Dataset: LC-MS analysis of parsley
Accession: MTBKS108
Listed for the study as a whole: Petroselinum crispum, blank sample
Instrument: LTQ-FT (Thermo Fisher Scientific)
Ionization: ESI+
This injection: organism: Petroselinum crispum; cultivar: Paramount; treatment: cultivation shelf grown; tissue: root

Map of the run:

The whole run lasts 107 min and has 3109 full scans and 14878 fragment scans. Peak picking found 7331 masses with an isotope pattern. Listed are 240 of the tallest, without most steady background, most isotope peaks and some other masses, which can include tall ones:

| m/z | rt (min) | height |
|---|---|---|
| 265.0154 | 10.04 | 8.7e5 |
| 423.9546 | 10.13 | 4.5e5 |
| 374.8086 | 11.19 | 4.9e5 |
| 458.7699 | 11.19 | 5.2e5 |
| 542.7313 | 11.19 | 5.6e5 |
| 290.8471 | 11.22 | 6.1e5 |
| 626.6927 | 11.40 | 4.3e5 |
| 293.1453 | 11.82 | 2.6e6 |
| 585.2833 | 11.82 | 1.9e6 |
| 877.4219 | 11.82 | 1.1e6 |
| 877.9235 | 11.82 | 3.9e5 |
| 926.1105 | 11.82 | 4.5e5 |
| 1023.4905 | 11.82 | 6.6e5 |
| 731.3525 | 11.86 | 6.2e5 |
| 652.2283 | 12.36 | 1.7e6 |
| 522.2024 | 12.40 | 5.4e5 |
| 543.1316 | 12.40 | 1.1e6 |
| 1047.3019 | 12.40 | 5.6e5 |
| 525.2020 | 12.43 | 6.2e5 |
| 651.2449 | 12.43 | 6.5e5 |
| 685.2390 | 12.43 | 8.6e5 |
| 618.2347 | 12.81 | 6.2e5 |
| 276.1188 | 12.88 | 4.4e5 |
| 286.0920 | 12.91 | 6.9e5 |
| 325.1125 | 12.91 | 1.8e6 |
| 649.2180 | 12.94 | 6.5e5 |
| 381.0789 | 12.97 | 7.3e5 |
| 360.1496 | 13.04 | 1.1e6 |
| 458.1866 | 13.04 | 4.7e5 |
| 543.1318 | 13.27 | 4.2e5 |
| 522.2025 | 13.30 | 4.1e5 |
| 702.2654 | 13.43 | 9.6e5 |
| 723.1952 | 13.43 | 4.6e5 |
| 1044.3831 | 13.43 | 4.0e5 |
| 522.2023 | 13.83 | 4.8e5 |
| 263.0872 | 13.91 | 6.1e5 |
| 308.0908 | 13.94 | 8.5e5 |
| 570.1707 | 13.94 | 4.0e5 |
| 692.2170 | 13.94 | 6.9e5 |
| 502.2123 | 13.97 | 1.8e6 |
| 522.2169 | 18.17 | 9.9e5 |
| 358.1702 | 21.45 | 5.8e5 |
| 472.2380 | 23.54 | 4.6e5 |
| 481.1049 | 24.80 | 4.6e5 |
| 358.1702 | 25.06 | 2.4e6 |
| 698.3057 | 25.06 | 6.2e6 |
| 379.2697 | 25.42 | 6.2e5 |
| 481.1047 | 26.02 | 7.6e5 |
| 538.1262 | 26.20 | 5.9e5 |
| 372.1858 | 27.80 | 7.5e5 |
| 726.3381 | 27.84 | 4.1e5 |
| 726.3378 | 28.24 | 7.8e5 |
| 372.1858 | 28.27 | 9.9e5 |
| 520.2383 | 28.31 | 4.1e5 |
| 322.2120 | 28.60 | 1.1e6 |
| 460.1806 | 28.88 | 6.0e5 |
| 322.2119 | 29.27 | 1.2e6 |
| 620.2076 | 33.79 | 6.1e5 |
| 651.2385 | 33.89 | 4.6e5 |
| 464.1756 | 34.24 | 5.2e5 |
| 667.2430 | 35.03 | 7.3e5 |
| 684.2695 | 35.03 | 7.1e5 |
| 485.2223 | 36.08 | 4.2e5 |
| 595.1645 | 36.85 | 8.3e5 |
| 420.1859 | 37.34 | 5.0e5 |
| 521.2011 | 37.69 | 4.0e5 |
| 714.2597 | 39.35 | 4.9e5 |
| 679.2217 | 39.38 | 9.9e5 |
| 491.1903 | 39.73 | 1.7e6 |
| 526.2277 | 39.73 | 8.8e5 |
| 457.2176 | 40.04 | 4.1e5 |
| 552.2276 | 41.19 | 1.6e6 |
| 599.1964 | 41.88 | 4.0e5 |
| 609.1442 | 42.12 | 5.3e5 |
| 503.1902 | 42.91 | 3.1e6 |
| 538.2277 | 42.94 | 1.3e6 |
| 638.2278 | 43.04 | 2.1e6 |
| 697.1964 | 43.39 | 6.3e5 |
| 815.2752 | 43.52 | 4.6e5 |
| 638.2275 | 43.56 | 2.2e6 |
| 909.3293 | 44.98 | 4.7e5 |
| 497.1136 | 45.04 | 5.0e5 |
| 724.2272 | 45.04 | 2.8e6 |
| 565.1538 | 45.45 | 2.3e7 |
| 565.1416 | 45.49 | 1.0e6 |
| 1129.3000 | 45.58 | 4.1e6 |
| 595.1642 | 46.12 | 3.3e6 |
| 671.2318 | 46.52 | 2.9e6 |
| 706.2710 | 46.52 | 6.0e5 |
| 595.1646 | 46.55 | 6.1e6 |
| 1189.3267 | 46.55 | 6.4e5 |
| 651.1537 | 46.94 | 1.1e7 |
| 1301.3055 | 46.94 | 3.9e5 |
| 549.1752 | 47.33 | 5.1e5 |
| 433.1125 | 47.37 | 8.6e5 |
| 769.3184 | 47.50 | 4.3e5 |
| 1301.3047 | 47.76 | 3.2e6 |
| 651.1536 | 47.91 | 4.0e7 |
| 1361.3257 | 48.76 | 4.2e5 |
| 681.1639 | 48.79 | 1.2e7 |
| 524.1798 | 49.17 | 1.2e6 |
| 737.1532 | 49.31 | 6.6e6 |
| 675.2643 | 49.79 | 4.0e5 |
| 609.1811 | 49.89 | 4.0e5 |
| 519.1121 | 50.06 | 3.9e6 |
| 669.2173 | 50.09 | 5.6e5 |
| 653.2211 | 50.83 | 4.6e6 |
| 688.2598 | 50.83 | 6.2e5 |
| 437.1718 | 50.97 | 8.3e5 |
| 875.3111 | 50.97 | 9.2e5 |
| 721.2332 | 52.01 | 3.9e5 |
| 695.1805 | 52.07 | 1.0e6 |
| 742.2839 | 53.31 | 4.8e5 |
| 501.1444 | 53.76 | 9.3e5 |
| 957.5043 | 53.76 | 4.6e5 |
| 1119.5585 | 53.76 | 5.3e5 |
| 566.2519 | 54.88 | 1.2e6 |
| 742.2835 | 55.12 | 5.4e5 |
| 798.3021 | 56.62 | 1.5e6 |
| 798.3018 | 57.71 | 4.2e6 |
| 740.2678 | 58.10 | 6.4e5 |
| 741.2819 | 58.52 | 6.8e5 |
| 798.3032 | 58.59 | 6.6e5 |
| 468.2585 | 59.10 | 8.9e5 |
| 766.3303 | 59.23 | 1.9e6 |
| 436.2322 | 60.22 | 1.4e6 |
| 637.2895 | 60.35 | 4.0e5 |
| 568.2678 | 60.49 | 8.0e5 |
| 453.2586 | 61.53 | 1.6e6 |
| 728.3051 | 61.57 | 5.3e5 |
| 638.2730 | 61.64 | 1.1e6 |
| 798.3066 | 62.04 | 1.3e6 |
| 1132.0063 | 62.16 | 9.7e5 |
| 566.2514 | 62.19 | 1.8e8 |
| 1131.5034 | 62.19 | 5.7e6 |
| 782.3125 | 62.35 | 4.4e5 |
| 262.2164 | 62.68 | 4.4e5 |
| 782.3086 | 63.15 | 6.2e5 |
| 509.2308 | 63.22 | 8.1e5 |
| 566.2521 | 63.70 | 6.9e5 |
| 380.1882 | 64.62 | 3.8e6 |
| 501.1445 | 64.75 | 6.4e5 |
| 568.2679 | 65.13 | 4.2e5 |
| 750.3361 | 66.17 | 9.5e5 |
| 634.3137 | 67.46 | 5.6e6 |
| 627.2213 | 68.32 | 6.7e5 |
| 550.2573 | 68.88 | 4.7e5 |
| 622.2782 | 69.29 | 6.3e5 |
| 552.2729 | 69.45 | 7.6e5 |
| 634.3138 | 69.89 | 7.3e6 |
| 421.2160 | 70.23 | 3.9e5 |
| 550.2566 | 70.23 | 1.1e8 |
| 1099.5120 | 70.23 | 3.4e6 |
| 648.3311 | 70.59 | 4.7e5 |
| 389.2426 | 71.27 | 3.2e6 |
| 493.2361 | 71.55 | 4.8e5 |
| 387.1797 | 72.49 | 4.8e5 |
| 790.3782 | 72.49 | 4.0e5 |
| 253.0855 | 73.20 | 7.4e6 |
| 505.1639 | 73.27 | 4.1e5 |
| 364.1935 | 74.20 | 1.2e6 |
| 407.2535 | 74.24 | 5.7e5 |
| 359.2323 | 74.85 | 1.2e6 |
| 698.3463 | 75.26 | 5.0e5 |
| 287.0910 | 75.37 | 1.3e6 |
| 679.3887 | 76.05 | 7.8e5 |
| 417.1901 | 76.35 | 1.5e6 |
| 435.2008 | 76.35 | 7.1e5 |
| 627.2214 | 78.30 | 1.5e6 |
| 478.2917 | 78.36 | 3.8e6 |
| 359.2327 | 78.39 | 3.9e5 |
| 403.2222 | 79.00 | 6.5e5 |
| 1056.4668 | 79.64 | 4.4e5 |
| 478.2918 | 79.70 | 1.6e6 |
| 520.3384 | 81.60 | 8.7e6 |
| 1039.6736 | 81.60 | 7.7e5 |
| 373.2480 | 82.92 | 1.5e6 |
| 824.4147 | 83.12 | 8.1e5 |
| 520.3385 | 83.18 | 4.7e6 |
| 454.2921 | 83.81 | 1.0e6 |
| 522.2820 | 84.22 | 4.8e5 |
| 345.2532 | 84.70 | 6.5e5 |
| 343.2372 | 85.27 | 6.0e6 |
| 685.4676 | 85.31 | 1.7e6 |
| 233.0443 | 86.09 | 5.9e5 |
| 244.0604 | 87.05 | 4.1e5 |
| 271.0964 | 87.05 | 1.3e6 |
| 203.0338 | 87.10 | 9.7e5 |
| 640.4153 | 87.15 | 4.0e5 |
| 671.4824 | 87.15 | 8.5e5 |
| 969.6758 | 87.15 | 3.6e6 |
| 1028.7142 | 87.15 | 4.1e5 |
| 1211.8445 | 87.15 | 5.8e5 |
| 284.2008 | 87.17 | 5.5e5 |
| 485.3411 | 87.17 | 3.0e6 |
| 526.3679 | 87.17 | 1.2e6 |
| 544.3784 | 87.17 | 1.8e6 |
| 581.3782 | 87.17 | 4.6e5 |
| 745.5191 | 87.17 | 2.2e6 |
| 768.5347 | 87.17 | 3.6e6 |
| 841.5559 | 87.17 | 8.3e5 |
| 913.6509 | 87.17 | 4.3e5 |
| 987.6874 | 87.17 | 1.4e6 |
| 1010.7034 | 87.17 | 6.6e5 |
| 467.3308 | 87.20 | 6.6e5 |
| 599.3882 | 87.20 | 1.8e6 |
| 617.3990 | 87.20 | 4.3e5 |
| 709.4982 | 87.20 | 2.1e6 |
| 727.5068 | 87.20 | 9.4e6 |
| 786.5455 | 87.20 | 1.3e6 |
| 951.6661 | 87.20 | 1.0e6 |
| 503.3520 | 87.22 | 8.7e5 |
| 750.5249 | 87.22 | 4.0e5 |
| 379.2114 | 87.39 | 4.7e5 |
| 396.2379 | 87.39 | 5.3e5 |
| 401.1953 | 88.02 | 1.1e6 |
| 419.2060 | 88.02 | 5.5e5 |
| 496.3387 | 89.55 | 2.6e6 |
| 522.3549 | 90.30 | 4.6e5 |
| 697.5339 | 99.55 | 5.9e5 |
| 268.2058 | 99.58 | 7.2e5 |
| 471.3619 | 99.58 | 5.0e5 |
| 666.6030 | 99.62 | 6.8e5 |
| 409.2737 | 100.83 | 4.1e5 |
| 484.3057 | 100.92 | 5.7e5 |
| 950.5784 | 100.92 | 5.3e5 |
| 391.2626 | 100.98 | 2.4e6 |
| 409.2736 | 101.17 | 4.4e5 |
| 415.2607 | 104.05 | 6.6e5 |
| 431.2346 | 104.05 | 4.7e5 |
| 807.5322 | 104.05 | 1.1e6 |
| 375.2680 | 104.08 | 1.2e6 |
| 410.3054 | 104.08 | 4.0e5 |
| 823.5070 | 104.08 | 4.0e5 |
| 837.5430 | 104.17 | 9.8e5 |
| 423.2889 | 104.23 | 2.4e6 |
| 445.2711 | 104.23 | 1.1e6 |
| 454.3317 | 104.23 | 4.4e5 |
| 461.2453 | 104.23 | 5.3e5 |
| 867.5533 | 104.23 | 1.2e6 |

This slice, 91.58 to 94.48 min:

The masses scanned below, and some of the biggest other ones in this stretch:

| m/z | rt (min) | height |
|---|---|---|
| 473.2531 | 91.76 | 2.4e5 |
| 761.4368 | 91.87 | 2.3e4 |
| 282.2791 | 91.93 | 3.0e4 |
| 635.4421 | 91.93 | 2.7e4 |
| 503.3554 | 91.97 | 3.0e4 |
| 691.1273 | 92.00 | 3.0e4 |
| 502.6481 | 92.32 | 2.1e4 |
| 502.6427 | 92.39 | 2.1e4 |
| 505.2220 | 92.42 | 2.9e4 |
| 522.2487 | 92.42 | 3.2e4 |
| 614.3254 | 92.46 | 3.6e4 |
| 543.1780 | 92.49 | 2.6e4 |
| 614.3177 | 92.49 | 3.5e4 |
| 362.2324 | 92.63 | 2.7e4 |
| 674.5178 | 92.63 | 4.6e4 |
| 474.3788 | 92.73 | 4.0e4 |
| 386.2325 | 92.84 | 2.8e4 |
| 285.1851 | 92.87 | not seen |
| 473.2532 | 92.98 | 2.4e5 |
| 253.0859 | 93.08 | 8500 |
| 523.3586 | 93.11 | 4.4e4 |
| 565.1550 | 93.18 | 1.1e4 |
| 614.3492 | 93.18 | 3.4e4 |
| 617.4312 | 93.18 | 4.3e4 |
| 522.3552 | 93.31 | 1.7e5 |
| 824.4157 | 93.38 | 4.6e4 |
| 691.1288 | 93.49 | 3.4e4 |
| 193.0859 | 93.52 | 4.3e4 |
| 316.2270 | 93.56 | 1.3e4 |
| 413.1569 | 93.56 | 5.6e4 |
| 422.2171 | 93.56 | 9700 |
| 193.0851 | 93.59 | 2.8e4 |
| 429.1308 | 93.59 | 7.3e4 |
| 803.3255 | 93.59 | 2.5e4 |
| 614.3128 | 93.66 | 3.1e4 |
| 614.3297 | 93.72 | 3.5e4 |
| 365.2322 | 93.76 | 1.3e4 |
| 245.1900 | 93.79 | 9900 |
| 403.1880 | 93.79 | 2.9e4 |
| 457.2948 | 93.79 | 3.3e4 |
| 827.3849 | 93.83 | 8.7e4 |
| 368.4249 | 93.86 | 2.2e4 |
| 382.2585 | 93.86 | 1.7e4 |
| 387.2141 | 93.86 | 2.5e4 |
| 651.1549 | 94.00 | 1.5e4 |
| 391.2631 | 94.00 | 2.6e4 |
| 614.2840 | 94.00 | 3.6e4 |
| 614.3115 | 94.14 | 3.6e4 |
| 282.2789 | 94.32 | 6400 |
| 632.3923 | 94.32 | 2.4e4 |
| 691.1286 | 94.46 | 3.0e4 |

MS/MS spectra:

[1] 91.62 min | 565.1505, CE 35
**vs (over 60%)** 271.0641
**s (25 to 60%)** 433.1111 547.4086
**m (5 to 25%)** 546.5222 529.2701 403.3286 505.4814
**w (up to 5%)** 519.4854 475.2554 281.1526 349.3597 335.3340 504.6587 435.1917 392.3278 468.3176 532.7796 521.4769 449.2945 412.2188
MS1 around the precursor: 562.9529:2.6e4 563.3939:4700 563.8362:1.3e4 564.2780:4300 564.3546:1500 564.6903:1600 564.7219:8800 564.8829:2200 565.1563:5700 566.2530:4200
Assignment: Ranked ion formulas (unconfirmed): C30H29O9S+ 0.09. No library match.

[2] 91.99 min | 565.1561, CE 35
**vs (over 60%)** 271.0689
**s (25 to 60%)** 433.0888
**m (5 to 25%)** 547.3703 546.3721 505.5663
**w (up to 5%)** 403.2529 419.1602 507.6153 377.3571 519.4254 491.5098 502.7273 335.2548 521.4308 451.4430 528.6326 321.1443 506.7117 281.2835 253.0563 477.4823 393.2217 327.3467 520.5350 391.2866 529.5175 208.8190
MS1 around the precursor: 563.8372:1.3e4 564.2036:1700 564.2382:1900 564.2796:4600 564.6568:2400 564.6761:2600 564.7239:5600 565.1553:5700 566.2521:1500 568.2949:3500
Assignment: Ranked ion formulas (unconfirmed): C27H25N4O10+ 0.09. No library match. The spectrum may be mixed.

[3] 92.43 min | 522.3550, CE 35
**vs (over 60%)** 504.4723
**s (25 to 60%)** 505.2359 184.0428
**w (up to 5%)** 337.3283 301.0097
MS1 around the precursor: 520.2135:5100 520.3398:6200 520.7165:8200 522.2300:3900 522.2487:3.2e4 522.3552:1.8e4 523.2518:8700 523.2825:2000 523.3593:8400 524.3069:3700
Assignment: Tentative composition C26H53NO7P+. This scan alone may not settle the call. Some main peaks are unassigned, so the spectrum may be mixed. The spectrum may be mixed.

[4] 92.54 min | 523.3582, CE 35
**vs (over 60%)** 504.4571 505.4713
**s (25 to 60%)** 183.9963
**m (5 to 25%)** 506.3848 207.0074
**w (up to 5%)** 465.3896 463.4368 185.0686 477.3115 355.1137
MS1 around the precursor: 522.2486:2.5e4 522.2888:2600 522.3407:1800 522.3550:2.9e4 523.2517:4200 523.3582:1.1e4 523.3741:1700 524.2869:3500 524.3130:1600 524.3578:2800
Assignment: Tentative composition C26H53NO7P+. What was isolated is the M+1 isotope of that ion.

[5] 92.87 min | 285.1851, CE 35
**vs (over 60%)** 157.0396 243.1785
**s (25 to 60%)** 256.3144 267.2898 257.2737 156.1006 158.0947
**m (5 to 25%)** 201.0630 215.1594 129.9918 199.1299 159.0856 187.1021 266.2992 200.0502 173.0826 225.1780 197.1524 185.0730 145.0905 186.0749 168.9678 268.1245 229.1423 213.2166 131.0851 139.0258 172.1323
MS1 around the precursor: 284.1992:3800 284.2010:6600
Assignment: By mass alone: 131.0851 C10H11+. Formula: undetermined. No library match.

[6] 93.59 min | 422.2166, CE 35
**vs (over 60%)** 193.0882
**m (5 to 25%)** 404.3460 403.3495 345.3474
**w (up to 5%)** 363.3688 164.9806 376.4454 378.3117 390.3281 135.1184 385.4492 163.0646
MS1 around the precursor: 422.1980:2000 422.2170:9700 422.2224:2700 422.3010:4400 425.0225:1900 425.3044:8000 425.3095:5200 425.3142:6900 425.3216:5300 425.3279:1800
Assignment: Tentative composition C22H32NO7+.
Annotated peaks:
- 193.0882 = C14H11N+•

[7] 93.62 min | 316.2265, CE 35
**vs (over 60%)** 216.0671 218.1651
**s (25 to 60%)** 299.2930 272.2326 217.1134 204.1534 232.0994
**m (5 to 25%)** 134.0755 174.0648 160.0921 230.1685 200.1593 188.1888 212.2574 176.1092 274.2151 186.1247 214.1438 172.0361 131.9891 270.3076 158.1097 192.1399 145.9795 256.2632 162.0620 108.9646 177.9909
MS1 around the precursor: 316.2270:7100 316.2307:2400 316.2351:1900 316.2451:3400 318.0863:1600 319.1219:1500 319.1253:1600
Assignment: Tentative composition C20H30NO2+. Some main peaks are unassigned, so the spectrum may be mixed. The spectrum may be mixed.

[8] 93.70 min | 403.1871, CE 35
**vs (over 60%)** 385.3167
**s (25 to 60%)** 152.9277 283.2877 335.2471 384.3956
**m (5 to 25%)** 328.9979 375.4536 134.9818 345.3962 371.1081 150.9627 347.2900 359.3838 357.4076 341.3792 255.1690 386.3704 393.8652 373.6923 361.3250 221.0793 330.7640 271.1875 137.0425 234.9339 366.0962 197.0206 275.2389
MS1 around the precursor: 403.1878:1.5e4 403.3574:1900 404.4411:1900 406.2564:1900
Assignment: Tentative composition C21H32KO5+. Another ion of the same compound would help confirm this. Some main peaks are unassigned, so the spectrum may be mixed.

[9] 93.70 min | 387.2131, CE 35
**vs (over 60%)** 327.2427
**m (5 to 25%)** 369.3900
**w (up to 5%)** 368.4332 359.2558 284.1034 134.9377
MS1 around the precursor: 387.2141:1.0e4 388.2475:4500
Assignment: Appears at about the same time as scan 8, and the two masses fit one molecule, C21H32O5, as [M+K]+ there and [M+Na]+ here. That would make the ion C21H32NaO5+.

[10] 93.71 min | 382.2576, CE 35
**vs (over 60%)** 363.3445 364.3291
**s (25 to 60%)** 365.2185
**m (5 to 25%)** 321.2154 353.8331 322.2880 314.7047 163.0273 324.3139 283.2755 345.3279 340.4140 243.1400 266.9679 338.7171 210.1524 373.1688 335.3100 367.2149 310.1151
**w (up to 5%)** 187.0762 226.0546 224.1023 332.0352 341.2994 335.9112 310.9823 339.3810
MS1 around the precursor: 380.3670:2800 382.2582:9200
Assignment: Appears at about the same time as scan 8, and the two masses fit one molecule, C21H32O5, as [M+K]+ there and [M+NH4]+ here. So this ion is probably C21H36NO5+.

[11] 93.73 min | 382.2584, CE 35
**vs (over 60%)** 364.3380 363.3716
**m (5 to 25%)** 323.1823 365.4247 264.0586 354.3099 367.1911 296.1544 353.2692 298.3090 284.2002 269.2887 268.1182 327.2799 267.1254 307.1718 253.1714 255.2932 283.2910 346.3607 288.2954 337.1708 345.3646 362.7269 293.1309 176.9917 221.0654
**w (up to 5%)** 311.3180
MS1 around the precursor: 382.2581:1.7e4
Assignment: Elutes with scan 8, and together they fit one molecule, C21H32O5, as [M+K]+ there and [M+NH4]+ here. That would make the ion C21H36NO5+.

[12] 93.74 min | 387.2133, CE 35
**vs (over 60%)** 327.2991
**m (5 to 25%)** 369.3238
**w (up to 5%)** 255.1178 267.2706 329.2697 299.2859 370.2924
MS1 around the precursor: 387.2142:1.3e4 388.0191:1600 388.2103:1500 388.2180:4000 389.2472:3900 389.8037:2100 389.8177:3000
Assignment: Comes out with scan 8, and together they fit one molecule, C21H32O5, as [M+K]+ there and [M+Na]+ here. That would make the ion C21H32NaO5+.

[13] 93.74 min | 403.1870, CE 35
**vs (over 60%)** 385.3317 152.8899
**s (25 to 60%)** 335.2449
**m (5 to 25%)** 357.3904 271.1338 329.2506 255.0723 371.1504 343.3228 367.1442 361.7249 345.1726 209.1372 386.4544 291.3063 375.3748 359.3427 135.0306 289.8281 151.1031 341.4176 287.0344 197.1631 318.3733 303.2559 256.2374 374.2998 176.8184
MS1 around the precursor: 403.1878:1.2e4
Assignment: Tentative composition C21H32KO5+. Another ion of the same compound would help confirm this. Some main peaks are unassigned, so the spectrum may be mixed.

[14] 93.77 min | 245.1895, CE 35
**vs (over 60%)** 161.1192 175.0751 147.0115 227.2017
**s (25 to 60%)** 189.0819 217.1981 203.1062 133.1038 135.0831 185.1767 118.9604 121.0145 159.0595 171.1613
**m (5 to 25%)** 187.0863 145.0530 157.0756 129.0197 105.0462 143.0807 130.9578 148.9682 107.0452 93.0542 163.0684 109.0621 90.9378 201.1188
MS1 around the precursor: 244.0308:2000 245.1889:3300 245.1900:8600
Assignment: Formula: undetermined. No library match.

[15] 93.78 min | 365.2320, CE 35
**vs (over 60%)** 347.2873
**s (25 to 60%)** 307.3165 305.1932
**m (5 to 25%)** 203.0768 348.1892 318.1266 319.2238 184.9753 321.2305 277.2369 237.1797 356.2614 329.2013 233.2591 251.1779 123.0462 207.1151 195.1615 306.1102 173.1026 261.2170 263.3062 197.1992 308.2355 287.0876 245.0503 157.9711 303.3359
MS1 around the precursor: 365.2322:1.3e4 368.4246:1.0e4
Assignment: Elutes with scan 8, and the two masses fit one molecule, C21H32O5, as [M+K]+ there and [M+H]+ here. That would make the ion C21H33O5+.

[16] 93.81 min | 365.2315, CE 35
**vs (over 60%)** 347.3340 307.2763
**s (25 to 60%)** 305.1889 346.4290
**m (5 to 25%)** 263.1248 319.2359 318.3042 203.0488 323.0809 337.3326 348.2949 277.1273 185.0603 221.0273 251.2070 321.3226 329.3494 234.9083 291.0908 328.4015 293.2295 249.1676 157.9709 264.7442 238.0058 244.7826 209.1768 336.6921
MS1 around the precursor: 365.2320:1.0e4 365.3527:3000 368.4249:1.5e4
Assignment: Appears at about the same time as scan 8, and together they fit one molecule, C21H32O5, as [M+K]+ there and [M+H]+ here. The ion is then C21H33O5+.

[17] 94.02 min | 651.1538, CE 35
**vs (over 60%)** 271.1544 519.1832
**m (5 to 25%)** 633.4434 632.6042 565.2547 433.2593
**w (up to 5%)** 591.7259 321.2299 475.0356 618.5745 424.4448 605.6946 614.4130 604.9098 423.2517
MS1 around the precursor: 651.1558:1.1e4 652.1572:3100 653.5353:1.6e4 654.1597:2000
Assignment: Tentative composition C27H32NaO17+.
Annotated peaks:
- 271.1544 = C14H23O5+
- 519.1832 = C24H32NaO11+

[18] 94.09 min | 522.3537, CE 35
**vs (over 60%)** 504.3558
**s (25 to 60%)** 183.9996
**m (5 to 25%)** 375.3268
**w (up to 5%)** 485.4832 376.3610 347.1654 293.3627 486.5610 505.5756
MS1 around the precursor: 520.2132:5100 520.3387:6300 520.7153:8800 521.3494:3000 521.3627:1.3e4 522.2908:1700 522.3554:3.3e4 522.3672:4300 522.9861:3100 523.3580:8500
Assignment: Tentative composition C26H53NO7P+. This scan alone may not settle the call. Some main peaks are unassigned, so the spectrum may be mixed.

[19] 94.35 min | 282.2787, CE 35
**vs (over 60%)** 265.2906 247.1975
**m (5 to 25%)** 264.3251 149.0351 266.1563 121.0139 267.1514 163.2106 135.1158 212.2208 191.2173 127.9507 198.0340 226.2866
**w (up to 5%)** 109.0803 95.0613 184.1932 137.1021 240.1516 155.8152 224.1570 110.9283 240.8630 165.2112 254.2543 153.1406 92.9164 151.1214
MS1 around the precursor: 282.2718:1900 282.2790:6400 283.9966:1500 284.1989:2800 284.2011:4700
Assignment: Tentative composition C18H36NO+. This scan alone may not settle the call. Some main peaks are unassigned, so the spectrum may be mixed.

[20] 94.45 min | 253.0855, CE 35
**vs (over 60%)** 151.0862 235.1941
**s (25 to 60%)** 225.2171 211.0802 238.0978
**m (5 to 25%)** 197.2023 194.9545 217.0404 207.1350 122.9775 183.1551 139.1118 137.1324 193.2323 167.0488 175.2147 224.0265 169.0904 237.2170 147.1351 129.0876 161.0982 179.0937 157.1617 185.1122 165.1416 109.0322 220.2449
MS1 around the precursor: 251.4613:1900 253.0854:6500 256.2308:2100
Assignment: By mass alone: 139.1118 C9H15O+. Formula: undetermined. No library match.

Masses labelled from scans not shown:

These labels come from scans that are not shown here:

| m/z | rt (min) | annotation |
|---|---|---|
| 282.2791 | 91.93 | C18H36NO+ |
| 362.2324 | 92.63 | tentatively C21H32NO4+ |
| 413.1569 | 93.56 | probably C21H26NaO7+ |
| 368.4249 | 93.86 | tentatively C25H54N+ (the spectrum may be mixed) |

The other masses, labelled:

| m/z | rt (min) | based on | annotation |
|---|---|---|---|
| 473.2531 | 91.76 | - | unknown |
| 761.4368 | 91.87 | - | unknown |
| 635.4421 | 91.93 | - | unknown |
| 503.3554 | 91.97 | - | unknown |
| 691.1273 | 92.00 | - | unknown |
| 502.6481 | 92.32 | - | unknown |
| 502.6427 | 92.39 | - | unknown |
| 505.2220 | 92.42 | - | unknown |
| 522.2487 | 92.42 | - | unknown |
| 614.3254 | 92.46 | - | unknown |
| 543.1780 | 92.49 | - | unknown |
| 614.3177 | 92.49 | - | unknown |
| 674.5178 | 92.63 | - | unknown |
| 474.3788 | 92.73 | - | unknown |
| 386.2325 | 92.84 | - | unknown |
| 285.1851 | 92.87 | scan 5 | unknown |
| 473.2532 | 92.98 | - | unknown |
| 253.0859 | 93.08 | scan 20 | unknown |
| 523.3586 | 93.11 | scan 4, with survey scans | probably an isotope peak of 522.3552 |
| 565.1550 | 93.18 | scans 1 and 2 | unknown |
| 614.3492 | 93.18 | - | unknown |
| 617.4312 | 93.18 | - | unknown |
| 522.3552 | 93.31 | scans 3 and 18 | tentatively C26H53NO7P+ (the spectrum may be mixed) |
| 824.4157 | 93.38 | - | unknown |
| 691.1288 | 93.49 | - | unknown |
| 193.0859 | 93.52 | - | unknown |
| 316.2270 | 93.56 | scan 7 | tentatively C20H30NO2+ (the spectrum may be mixed) |
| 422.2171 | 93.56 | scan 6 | tentatively C22H32NO7+ |
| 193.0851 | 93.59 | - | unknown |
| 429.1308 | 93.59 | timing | probably [M+K]+ of the molecule that gives 413.1569 (C21H26O7) |
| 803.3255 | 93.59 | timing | probably [2M+Na]+ of the molecule that gives 413.1569 (C21H26O7) |
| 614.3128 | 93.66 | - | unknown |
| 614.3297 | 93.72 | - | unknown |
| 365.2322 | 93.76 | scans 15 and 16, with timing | probably [M+H]+ of the molecule that gives 403.1880 (tentatively C21H32O5) |
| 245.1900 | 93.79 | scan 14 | unknown |
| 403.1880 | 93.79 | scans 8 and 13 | tentatively C21H32KO5+ (the spectrum may be mixed), which with 365.2322, 387.2141 and 382.2585 fits [M+K]+ of C21H32O5 |
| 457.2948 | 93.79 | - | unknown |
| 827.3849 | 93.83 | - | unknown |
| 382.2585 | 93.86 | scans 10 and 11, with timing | probably [M+NH4]+ of the molecule that gives 403.1880 (tentatively C21H32O5) |
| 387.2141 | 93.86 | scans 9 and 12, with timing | probably [M+Na]+ of the molecule that gives 403.1880 (tentatively C21H32O5) |
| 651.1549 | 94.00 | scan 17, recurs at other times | tentatively C27H32NaO17+ (perhaps background, or a peak's tail) |
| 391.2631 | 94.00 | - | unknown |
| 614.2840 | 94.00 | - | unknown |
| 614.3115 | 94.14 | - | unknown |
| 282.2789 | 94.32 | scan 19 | tentatively C18H36NO+ (the spectrum may be mixed) |
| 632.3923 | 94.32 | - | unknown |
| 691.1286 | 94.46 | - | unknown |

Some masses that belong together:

- At 93.56 min, 3 masses probably come from one molecule, C21H26O7: 413.1569 [M+Na]+, 429.1308 [M+K]+ and 803.3255 [2M+Na]+.
- At 93.79 min, 4 masses probably come from one molecule, C21H32O5: 403.1880 [M+K]+, 365.2322 [M+H]+, 387.2141 [M+Na]+ and 382.2585 [M+NH4]+.